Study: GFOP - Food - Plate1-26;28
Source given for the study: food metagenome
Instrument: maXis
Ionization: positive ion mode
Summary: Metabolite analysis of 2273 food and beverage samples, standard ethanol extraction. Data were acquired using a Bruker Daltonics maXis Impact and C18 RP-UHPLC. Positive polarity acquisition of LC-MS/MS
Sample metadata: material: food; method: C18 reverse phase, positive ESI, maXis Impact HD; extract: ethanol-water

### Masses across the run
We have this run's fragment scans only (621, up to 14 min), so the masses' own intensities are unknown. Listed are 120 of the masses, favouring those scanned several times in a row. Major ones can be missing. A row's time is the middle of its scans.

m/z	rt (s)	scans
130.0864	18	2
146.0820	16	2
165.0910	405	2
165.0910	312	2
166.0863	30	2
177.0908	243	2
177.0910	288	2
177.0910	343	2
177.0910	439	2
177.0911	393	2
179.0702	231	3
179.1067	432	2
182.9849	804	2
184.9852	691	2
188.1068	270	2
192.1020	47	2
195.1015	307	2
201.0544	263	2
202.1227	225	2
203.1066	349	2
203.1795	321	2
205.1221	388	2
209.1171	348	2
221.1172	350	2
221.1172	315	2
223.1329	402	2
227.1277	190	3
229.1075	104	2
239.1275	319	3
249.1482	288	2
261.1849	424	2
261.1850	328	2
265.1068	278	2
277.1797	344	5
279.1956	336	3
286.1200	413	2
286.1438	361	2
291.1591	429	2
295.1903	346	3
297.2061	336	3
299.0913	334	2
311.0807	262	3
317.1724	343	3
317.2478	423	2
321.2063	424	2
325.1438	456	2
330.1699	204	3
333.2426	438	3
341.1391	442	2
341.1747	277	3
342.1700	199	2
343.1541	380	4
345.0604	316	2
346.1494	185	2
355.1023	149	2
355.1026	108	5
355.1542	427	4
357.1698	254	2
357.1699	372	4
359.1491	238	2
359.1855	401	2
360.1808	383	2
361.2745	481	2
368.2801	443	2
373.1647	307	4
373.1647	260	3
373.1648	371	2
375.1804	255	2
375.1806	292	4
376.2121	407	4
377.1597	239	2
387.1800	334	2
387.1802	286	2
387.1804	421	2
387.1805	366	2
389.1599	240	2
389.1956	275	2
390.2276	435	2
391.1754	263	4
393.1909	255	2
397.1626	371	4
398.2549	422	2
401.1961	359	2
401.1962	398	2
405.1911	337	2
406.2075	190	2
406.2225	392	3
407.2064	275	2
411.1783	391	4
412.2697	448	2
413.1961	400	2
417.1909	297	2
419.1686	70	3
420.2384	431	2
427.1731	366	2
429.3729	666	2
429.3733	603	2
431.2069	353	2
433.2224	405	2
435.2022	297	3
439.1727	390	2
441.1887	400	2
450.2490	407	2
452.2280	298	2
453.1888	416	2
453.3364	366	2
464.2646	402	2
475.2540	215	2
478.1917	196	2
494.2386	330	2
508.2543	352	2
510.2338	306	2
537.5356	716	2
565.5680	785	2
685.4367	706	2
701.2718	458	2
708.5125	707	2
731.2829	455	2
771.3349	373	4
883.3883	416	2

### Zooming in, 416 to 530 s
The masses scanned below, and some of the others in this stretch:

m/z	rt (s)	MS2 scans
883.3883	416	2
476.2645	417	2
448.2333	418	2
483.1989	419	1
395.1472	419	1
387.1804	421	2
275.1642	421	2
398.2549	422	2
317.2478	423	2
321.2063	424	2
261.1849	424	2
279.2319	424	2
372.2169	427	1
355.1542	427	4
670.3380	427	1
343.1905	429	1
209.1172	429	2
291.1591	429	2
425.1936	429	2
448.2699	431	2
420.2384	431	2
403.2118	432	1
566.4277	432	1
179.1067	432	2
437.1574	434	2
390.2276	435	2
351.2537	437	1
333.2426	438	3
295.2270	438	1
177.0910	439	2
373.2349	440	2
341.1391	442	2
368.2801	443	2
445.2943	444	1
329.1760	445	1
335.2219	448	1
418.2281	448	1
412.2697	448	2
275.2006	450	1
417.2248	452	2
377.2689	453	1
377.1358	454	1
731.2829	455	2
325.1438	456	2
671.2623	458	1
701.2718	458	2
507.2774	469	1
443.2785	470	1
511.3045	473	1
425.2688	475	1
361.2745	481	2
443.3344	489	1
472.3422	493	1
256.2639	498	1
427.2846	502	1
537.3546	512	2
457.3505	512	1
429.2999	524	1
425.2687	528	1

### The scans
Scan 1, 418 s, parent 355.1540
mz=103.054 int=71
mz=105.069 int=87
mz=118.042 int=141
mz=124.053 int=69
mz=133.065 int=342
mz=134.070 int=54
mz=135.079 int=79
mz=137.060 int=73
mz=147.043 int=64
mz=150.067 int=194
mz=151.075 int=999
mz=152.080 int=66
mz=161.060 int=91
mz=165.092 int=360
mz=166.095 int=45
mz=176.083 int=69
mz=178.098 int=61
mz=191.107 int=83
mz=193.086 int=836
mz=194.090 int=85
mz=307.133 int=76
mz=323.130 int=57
Composition C21H23O5+; not identified further.
Possible structures for C21H24O6 [M+H-H2O]+ (probability): C=CCc1cc(OC)c(OC(C)C(O)c2ccc3c(c2)OCO3)c(OC)c1 0.39 | other 0.61
Assigned peaks: 103.054 C8H7+ | 105.069 C8H9+ | 118.042 C8H6O+• | 133.065 C9H9O+ | 150.067 C9H10O2+• | 151.075 C9H11O2+ | 161.060 C10H9O2+ | 165.092 C10H13O2+ | 191.107 C12H15O2+ | 193.086 C11H13O3+ | 307.133 C20H19O3+ loss of CH4O2

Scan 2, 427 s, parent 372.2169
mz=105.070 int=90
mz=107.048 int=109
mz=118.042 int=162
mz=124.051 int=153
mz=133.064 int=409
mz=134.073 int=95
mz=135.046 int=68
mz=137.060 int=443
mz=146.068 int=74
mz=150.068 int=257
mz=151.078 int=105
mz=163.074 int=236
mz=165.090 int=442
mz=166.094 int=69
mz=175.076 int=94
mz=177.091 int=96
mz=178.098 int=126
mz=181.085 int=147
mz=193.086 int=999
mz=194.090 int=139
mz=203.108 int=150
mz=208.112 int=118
Tentative composition C22H30NO4+.
Assigned peaks: 105.070 C8H9+ | 124.051 C7H8O2+• | 133.064 C9H9O+ | 150.068 C9H10O2+• | 163.074 C10H11O2+ | 165.090 C10H13O2+ | 175.076 C11H11O2+ | 177.091 C11H13O2+ | 178.098 C11H14O2+• | 181.085 C10H13O3+ | 193.086 C11H13O3+ | 208.112 C15H14N+

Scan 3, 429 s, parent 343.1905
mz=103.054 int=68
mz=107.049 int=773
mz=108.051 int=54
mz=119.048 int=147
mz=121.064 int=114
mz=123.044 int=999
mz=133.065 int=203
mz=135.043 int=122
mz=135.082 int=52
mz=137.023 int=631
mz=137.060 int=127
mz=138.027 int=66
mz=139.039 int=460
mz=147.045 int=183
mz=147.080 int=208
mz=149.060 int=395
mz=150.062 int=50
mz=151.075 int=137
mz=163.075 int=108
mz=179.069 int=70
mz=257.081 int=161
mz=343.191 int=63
[M+H]+ of C21H26O4, probably Malabaricone B, O=C(CCCCCCCCc1ccc(O)cc1)c1c(O)cccc1O. Likely class: Organooxygen compounds.
Possible structures for C21H26O4 [M+H]+ (probability): Malabaricone B, O=C(CCCCCCCCc1ccc(O)cc1)c1c(O)cccc1O 0.87 | other 0.13
Assigned peaks: 103.054 C8H7+ | 107.049 C7H7O+ hydroxybenzyl | 119.048 C8H7O+ | 121.064 C8H9O+ | 123.044 C7H7O2+ | 133.065 C9H9O+ | 135.043 C8H7O2+ | 137.023 C7H5O3+ | 139.039 C7H7O3+ | 147.045 C9H7O2+ | 147.080 C10H11O+ | 149.060 C9H9O2+ | 151.075 C9H11O2+ | 163.075 C10H11O2+ | 179.069 C10H11O3+ | 257.081 C15H13O4+ loss of C6H14 | 343.191 C21H27O4+ precursor

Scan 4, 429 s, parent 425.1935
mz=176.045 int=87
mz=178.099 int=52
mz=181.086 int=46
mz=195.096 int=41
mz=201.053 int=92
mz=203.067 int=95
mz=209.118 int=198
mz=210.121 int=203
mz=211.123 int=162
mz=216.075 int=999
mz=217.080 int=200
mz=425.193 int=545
Likely formula C23H30O6 ([M+Na]+, ion C23H30NaO6+). Likely class: Benzene and substituted derivatives.
Possible structures for C23H30O6 [M+Na]+ (probability): C=CCc1cc(OC)c(OC(C)Cc2cc(OC)c(OC)c(OC)c2)c(OC)c1 0.48 | C=CCc1cc(OC)c(OC(C)C(OCC)c2ccc(O)c(OC)c2)c(OC)c1 0.09 | other 0.43
Assigned peaks: 181.086 C10H13O3+ | 203.067 C10H12NaO3+ | 209.118 C12H17O3+ | 216.075 C11H13NaO3+• | 425.193 C23H30NaO6+ precursor

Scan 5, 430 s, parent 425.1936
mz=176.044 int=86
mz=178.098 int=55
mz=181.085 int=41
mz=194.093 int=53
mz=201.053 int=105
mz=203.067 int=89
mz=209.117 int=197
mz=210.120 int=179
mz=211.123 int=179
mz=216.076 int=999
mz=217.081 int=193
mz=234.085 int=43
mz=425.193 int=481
Likely formula C23H30O6 ([M+Na]+, ion C23H30NaO6+). Likely class: Benzene and substituted derivatives.
Possible structures for C23H30O6 [M+Na]+ (probability): C=CCc1cc(OC)c(OC(C)Cc2cc(OC)c(OC)c(OC)c2)c(OC)c1 0.48 | C=CCc1cc(OC)c(OC(C)C(OCC)c2ccc(O)c(OC)c2)c(OC)c1 0.09 | other 0.43
Assigned peaks: 181.085 C10H13O3+ | 201.053 C10H10NaO3+ | 203.067 C10H12NaO3+ | 209.117 C12H17O3+ | 216.076 C11H13NaO3+• | 425.193 C23H30NaO6+ precursor

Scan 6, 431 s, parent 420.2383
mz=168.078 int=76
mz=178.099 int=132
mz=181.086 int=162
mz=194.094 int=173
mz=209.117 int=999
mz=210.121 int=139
Appears at about the same time as scan 4, and together they fit one molecule, C23H30O6, as [M+Na]+ there and [M+NH4]+ here. The ion is then C23H34NO6+.
Assigned peaks: 178.099 C11H14O2+• | 181.086 C10H13O3+ | 194.094 C11H14O3+• | 209.117 C12H17O3+

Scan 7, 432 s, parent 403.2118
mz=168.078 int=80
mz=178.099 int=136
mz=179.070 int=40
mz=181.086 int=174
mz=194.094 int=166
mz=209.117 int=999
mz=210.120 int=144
Comes out with scan 4, and together they fit one molecule, C23H30O6, as [M+Na]+ there and [M+H]+ here. The ion is then C23H31O6+.
Possible structures for C23H30O6 [M+H]+ (probability): C=CCc1cc(OC)c(OC(C)Cc2cc(OC)c(OC)c(OC)c2)c(OC)c1 0.28 | C=CCOc1c(OC)cc(C(C)Cc2cc(OC)c(OC)c(OC)c2)cc1OC 0.08 | CC=Cc1cc(OC)c(OC(C)Cc2ccc(OC)c(OC)c2OC)c(OC)c1 0.03 | other 0.61
Assigned peaks: 178.099 C11H14O2+• | 179.070 C10H11O3+ | 181.086 C10H13O3+ | 194.094 C11H14O3+• | 209.117 C12H17O3+

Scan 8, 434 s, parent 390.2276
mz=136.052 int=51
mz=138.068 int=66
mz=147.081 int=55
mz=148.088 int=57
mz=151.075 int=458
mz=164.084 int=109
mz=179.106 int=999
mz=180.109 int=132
Likely formula C22H28O5 ([M+NH4]+, ion C22H32NO5+). Likely class: Benzene and substituted derivatives.
Possible structures for C22H28O5 [M+NH4]+ (probability): C=CCc1cc(OC)c(OC(C)Cc2ccc(OC)c(OC)c2)c(OC)c1 0.43 | C=CCc1ccc(OC(C)Cc2cc(OC)c(OC)c(OC)c2)c(OC)c1 0.04 | C=CCc1cc(OC)c(OC)c(OC(C)Cc2ccc(OC)c(OC)c2)c1 (in silico) 0.03 | other 0.50
Assigned peaks: 147.081 C10H11O+ | 151.075 C9H11O2+ | 164.084 C10H12O2+• | 179.106 C11H15O2+

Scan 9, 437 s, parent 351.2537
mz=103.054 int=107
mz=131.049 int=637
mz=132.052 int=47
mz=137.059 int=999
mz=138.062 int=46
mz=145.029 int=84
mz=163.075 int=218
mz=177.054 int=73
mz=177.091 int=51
Likely formula C21H34O4 ([M+H]+, ion C21H35O4+). Likely class: Phenols.
Possible structures for C21H34O4 [M+H]+ (probability): CCCCCCCCCC(=O)CC(O)CCc1ccc(O)c(OC)c1 (in silico) 0.16 | other 0.84
Assigned peaks: 103.054 C8H7+ | 131.049 C9H7O+ | 145.029 C9H5O2+ | 163.075 C10H11O2+ | 177.054 C10H9O3+ | 177.091 C11H13O2+

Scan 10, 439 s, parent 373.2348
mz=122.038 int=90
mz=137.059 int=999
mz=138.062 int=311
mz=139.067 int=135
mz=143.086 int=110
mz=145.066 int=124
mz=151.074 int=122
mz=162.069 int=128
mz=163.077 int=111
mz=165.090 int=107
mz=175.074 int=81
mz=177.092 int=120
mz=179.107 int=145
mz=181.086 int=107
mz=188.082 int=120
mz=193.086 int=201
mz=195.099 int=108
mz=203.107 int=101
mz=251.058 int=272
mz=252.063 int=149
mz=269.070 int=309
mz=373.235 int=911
Appears at about the same time as scan 9, and the two masses fit one molecule, C21H34O4, as [M+H]+ there and [M+Na]+ here. That would make the ion C21H34NaO4+.
Possible structures for C21H34O4 [M+Na]+ (probability): 10-Gingerol, CCCCCCCCCC(O)CC(=O)CCc1ccc(O)c(OC)c1 0.19 | other 0.81
Assigned peaks: 143.086 C11H11+ | 151.074 C7H12NaO2+ | 165.090 C10H13O2+ | 175.074 C9H12NaO2+ | 177.092 C11H13O2+ | 179.107 C11H15O2+ | 181.086 C10H13O3+ | 188.082 C12H12O2+• | 193.086 C11H13O3+ | 195.099 C9H16NaO3+ | 203.107 C13H15O2+ | 373.235 C21H34NaO4+ precursor

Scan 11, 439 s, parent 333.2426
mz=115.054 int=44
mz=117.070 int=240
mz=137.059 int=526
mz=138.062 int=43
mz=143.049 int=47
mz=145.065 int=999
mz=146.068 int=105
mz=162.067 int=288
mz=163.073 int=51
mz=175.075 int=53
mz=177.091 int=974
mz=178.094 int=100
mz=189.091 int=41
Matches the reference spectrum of 10-Gingerol. Formula C21H34O4, ion [M+H-H2O]+, structure CCCCCCCCCC(O)CC(=O)CCc1ccc(O)c(OC)c1. The spectrum does not place double bonds or branches. Compound class: Phenols.
Assigned peaks: 117.070 C9H9+ | 145.065 C10H9O+ | 162.067 C10H10O2+• | 177.091 C11H13O2+

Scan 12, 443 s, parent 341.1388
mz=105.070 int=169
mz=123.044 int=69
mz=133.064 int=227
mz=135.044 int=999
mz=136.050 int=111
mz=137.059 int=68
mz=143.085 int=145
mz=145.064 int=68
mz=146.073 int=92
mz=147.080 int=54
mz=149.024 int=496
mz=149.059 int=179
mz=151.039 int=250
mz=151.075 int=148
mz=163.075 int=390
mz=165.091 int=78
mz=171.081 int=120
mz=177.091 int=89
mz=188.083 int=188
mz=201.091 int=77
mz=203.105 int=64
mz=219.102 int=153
Composition C20H21O5+; not identified further.
Possible structures for C20H20O5 [M+H]+ (probability): Zuonin A, CC1C(c2ccc3c(c2)OCO3)OC(c2ccc3c(c2)OCO3)C1C 0.21 | Futoenone, COC1=CC23CC(CC(c4ccc5c(c4)OCO5)C2C)OC3=CC1=O 0.04 | other 0.75
Assigned peaks: 105.070 C8H9+ | 123.044 C7H7O2+ | 133.064 C9H9O+ | 135.044 C8H7O2+ | 143.085 C11H11+ | 145.064 C10H9O+ | 147.080 C10H11O+ | 149.024 C8H5O3+ | 149.059 C9H9O2+ | 151.039 C8H7O3+ | 151.075 C9H11O2+ | 163.075 C10H11O2+ | 165.091 C10H13O2+ | 171.081 C12H11O+ | 177.091 C11H13O2+ | 188.083 C12H12O2+• | 201.091 C13H13O2+ | 219.102 C13H15O3+

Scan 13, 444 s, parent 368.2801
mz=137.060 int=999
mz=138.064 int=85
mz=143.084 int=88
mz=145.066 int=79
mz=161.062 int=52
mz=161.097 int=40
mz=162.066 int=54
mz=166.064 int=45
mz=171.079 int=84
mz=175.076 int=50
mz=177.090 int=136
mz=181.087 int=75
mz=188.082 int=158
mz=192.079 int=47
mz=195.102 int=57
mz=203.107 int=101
Elutes with scan 11, and together they fit one molecule, C21H34O4, as [M+H-H2O]+ there and [M+NH4]+ here. The ion is then C21H38NO4+.
Assigned peaks: 143.084 C11H11+ | 161.097 C11H13O+ | 175.076 C11H11O2+ | 177.090 C11H13O2+ | 188.082 C12H12O2+•

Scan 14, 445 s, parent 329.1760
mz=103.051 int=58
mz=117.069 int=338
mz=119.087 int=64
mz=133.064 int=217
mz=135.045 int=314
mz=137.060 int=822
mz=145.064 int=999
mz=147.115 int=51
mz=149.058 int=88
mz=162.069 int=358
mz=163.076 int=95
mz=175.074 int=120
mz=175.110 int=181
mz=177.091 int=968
[M+H]+ of C20H24O4; probably COc1cc(CC(C)C(C)Cc2ccc3c(c2)OCO3)ccc1O or a near isomer. A better scan would help confirm this.
Possible structures for C20H24O4 [M+H]+ (probability): COc1cc(CC(C)C(C)Cc2ccc3c(c2)OCO3)ccc1O 0.46 | Isoanwulignan, COc1ccc(CC(C)C(C)Cc2ccc3c(c2)OCO3)cc1O 0.04 | other 0.50
Assigned peaks: 117.069 C9H9+ | 133.064 C9H9O+ | 145.064 C10H9O+ | 163.076 C10H11O2+ | 177.091 C11H13O2+

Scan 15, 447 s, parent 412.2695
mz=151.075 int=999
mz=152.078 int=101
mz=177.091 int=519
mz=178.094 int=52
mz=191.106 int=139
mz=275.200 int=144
[M+NH4]+ of C22H34O6; probably CCCCCC(CC(CCc1ccc(OC)c(OC)c1)OC(C)=O)OC(C)=O or a near isomer. Likely class: Fatty Acyls.
Assigned peaks: 151.075 C9H11O2+ | 177.091 C11H13O2+ | 191.106 C12H15O2+ | 275.200 C18H27O2+

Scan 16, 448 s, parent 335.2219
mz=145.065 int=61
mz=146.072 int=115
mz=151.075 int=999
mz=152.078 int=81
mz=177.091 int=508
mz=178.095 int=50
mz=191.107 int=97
Composition C20H31O4+; not identified further.
Assigned peaks: 145.065 C10H9O+ | 146.072 C10H10O+• | 151.075 C9H11O2+ | 177.091 C11H13O2+ | 191.107 C12H15O2+

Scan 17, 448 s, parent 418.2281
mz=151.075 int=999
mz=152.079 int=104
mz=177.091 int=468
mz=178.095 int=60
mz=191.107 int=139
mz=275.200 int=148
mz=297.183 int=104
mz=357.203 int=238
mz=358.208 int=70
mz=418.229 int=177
[M+Na]+ of C22H34O6; a weak lead is CCCCCC(CC(CCc1ccc(OC)c(OC)c1)OC(C)=O)OC(C)=O or something close to it. Likely class: Fatty Acyls. What was isolated is the M+1 isotope of that ion.

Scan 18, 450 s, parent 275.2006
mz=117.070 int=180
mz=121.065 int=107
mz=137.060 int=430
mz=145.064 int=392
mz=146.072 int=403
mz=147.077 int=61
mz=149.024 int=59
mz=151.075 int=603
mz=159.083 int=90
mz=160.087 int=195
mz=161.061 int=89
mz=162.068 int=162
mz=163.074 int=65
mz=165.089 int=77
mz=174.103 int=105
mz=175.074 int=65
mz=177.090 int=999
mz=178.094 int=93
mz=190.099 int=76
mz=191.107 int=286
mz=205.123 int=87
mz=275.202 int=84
Composition C18H27O2+; not identified further.
Possible structures for C18H28O3 [M+H-H2O]+ (probability): CCCCCCCC(O)C=Cc1ccc(OC)c(OC)c1 (in silico) 0.10 | other 0.90
Assigned peaks: 117.070 C9H9+ | 121.065 C8H9O+ | 146.072 C10H10O+• | 151.075 C9H11O2+ | 174.103 C12H14O+• | 177.090 C11H13O2+ loss of C7H14 | 191.107 C12H15O2+ loss of C6H12 | 205.123 C13H17O2+ loss of C5H10 | 275.202 C18H27O2+ precursor

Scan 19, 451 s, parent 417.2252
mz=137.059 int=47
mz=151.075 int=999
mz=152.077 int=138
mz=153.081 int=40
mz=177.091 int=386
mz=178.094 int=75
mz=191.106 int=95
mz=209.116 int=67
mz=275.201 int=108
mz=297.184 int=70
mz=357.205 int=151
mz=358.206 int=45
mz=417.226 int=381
Elutes with scan 15, and together they fit one molecule, C22H34O6, as [M+NH4]+ there and [M+Na]+ here. [M+Na]+ of C22H34O6; probably CCCCCC(CC(CCc1ccc(OC)c(OC)c1)OC(C)=O)OC(C)=O or a near isomer. Likely class: Fatty Acyls.
Assigned peaks: 151.075 C9H11O2+ | 177.091 C11H13O2+ | 191.106 C12H15O2+ | 209.116 C10H18NaO3+ | 297.184 C20H25O2+ | 357.205 C22H29O4+ | 417.226 C22H34NaO6+ precursor

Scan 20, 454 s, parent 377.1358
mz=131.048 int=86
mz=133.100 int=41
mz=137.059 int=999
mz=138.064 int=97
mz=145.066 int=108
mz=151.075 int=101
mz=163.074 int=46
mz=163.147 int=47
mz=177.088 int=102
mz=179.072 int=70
[M+Na]+ of C21H22O5, probably CC=Cc1cc(OC)c2c(c1)C(C)C(c1cc(OC)c3c(c1)OCO3)O2. Likely class: 2-arylbenzofuran flavonoids. This ion alone may not settle the call.
Assigned peaks: 131.048 C9H7O+ | 145.066 C10H9O+ | 151.075 C9H11O2+ | 177.088 C9H14NaO2+

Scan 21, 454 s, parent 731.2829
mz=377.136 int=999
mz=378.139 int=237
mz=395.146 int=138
Elutes with scan 20, and the two masses fit one molecule, C21H22O5, as [M+Na]+ there and [2M+Na]+ here. So this ion is probably C42H44NaO10+.
Assigned peaks: 377.136 C21H22NaO5+ | 395.146 C21H24NaO6+

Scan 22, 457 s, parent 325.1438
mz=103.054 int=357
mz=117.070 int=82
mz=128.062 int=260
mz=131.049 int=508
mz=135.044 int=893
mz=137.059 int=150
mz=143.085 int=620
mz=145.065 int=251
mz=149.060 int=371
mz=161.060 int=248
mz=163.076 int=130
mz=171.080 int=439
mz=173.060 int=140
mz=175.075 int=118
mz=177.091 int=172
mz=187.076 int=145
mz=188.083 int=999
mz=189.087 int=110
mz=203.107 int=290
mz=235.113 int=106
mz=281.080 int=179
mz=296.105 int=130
[M+H]+ of C20H20O4; best candidate, uncertain: Licarin, CC=Cc1cc(OC)c2c(c1)C(C)C(c1ccc3c(c1)OCO3)O2.
Possible structures for C20H20O4 [M+H]+ (probability): Licarin, CC=Cc1cc(OC)c2c(c1)C(C)C(c1ccc3c(c1)OCO3)O2 0.56 | CC=Cc1cc(OC)c2c(c1)C(C)C(c1ccc3cc1OCO3)O2 0.03 | other 0.41
Assigned peaks: 103.054 C8H7+ | 117.070 C9H9+ | 128.062 C10H8+• | 131.049 C9H7O+ | 135.044 C8H7O2+ | 143.085 C11H11+ | 145.065 C10H9O+ | 149.060 C9H9O2+ | 161.060 C10H9O2+ | 163.076 C10H11O2+ | 171.080 C12H11O+ | 173.060 C11H9O2+ | 175.075 C11H11O2+ | 177.091 C11H13O2+ | 187.076 C12H11O2+ | 188.083 C12H12O2+• | 203.107 C13H15O2+ | 281.080 C17H13O4+ loss of C3H8 | 296.105 C18H16O4+•

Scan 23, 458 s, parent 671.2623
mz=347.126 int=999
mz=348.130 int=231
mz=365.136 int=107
Elutes with scan 22, and together they fit one molecule, C20H20O4, as [M+H]+ there and [2M+Na]+ here. So this ion is probably C40H40NaO8+.
Assigned peaks: 347.126 C20H20NaO4+ | 365.136 C20H22NaO5+

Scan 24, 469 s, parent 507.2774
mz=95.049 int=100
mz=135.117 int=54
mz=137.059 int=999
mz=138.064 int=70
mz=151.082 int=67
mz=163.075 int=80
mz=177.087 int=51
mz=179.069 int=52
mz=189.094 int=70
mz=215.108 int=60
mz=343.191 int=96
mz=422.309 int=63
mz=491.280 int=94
Small ions: 135.117 C10H15+, 95.049 C6H7O+. No formula scored well. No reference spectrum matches.

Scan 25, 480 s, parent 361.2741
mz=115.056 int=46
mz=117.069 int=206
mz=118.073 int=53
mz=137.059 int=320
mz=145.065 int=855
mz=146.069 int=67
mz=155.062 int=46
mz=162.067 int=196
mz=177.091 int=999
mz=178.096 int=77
Composition C23H37O3+; not identified further. Likely class: Phenols.
Assigned peaks: 145.065 C10H9O+ | 162.067 C10H10O2+• | 177.091 C11H13O2+

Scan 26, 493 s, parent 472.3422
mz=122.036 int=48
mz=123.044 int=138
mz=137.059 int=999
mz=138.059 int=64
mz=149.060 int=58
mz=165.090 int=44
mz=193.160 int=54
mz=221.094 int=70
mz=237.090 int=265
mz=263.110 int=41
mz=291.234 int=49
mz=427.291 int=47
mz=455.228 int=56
Tentative composition C29H46NO4+.
Assigned peaks: 123.044 C7H7O2+ | 149.060 C9H9O2+ | 165.090 C10H13O2+ | 237.090 C16H13O2+

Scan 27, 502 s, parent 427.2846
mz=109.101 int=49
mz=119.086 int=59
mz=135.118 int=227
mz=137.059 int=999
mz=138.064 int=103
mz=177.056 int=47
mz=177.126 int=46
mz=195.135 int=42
Composition C27H39O4+; not identified further.
Assigned peaks: 109.101 C8H13+ | 119.086 C9H11+ | 135.118 C10H15+

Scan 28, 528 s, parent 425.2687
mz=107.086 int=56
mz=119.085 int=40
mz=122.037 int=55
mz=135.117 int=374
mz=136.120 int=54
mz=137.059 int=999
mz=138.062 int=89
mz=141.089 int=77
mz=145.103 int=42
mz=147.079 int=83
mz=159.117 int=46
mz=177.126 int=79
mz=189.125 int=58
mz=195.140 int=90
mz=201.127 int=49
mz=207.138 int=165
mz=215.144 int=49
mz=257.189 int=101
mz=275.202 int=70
Likely formula C27H36O4 ([M+H]+, ion C27H37O4+).
Assigned peaks: 107.086 C8H11+ | 119.085 C9H11+ | 135.117 C10H15+ | 159.117 C12H15+ | 201.127 C14H17O+ | 207.138 C13H19O2+ | 215.144 C15H19O+ | 257.189 C18H25O+

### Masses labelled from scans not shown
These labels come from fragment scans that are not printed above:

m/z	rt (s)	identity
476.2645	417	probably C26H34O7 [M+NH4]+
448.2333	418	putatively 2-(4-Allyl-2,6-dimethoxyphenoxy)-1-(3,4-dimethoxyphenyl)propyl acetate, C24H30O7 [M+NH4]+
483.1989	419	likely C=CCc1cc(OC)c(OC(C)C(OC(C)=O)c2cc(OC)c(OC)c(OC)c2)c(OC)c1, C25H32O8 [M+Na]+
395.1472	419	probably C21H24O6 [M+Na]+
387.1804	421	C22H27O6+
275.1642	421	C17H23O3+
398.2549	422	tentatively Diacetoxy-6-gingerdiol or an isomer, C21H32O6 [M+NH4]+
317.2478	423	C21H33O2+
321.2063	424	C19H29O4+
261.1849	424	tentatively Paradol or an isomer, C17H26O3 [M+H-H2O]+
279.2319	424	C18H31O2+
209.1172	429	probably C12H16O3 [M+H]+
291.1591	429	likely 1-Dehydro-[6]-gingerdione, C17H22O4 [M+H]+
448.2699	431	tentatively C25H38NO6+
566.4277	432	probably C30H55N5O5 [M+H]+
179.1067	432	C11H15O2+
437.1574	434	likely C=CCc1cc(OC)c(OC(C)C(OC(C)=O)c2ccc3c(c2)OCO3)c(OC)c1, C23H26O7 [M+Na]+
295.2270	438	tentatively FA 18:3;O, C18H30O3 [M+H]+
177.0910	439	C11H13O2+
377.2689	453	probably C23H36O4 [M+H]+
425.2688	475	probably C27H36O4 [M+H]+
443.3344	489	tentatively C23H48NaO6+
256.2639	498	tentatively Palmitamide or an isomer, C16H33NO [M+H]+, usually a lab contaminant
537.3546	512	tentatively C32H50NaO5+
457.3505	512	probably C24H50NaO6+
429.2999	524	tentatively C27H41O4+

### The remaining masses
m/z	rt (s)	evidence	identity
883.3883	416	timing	probably [2M+Na]+ of the molecule that gives 448.2333 (C24H30O7)
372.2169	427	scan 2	tentatively C22H30NO4+
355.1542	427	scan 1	C21H23O5+
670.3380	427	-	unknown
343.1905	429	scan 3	likely Malabaricone B, C21H26O4 [M+H]+
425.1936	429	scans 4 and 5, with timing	probably [M+Na]+ of the molecule that gives 403.2118 (C23H30O6)
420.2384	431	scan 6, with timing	probably [M+NH4]+ of the molecule that gives 403.2118 (C23H30O6)
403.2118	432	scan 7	probably C23H30O6 [M+H]+
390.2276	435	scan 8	probably C22H28O5 [M+NH4]+
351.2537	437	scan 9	probably C21H34O4 [M+H]+
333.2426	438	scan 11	putatively 10-Gingerol or an isomer, C21H34O4 [M+H-H2O]+
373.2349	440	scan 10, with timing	probably [M+Na]+ of the molecule that gives 333.2426 (putatively 10-Gingerol or an isomer)
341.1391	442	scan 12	C20H21O5+
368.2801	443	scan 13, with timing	probably [M+NH4]+ of the molecule that gives 333.2426 (putatively 10-Gingerol or an isomer)
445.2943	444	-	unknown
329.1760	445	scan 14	likely COc1cc(CC(C)C(C)Cc2ccc3c(c2)OCO3)ccc1O or an isomer, C20H24O4 [M+H]+
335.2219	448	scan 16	C20H31O4+
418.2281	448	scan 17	perhaps an isotope peak of C22H34NaO6+
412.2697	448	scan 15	likely CCCCCC(CC(CCc1ccc(OC)c(OC)c1)OC(C)=O)OC(C)=O or an isomer, C22H34O6 [M+NH4]+
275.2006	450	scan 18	C18H27O2+
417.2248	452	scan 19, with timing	probably [M+Na]+ of the molecule that gives 412.2697 (likely CCCCCC(CC(CCc1ccc(OC)c(OC)c1)OC(C)=O)OC(C)=O or an isomer)
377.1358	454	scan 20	likely CC=Cc1cc(OC)c2c(c1)C(C)C(c1cc(OC)c3c(c1)OCO3)O2, C21H22O5 [M+Na]+
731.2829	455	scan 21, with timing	probably [2M+Na]+ of the molecule that gives 377.1358 (C21H22O5)
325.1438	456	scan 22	tentatively Licarin, C20H20O4 [M+H]+
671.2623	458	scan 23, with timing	probably [2M+Na]+ of the molecule that gives 325.1438 (tentatively Licarin)
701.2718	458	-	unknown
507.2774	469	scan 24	unknown
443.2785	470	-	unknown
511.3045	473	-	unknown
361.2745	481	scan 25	C23H37O3+
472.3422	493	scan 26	tentatively C29H46NO4+
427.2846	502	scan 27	C27H39O4+
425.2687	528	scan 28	probably C27H36O4 [M+H]+

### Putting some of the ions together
- At 418 s, 2 masses probably come from one molecule, putatively 2-(4-Allyl-2,6-dimethoxyphenoxy)-1-(3,4-dimethoxyphenyl)propyl acetate (C24H30O7): 448.2333 [M+NH4]+ and 883.3883 [2M+Na]+.
- At 432 s, 3 masses probably come from one molecule, C23H30O6: 403.2118 [M+H]+, 425.1936 [M+Na]+ and 420.2384 [M+NH4]+.
- At 438 s, 3 masses probably come from one molecule, putatively 10-Gingerol or an isomer (C21H34O4): 333.2426 [M+H-H2O]+, 373.2349 [M+Na]+ and 368.2801 [M+NH4]+.
- At 448 s, 2 masses probably come from one molecule, likely CCCCCC(CC(CCc1ccc(OC)c(OC)c1)OC(C)=O)OC(C)=O or an isomer (C22H34O6): 412.2697 [M+NH4]+ and 417.2248 [M+Na]+.
- At 454 s, 2 masses probably come from one molecule, likely CC=Cc1cc(OC)c2c(c1)C(C)C(c1cc(OC)c3c(c1)OCO3)O2 (C21H22O5): 377.1358 [M+Na]+ and 731.2829 [2M+Na]+.
- At 456 s, 2 masses probably come from one molecule, tentatively Licarin (C20H20O4): 325.1438 [M+H]+ and 671.2623 [2M+Na]+.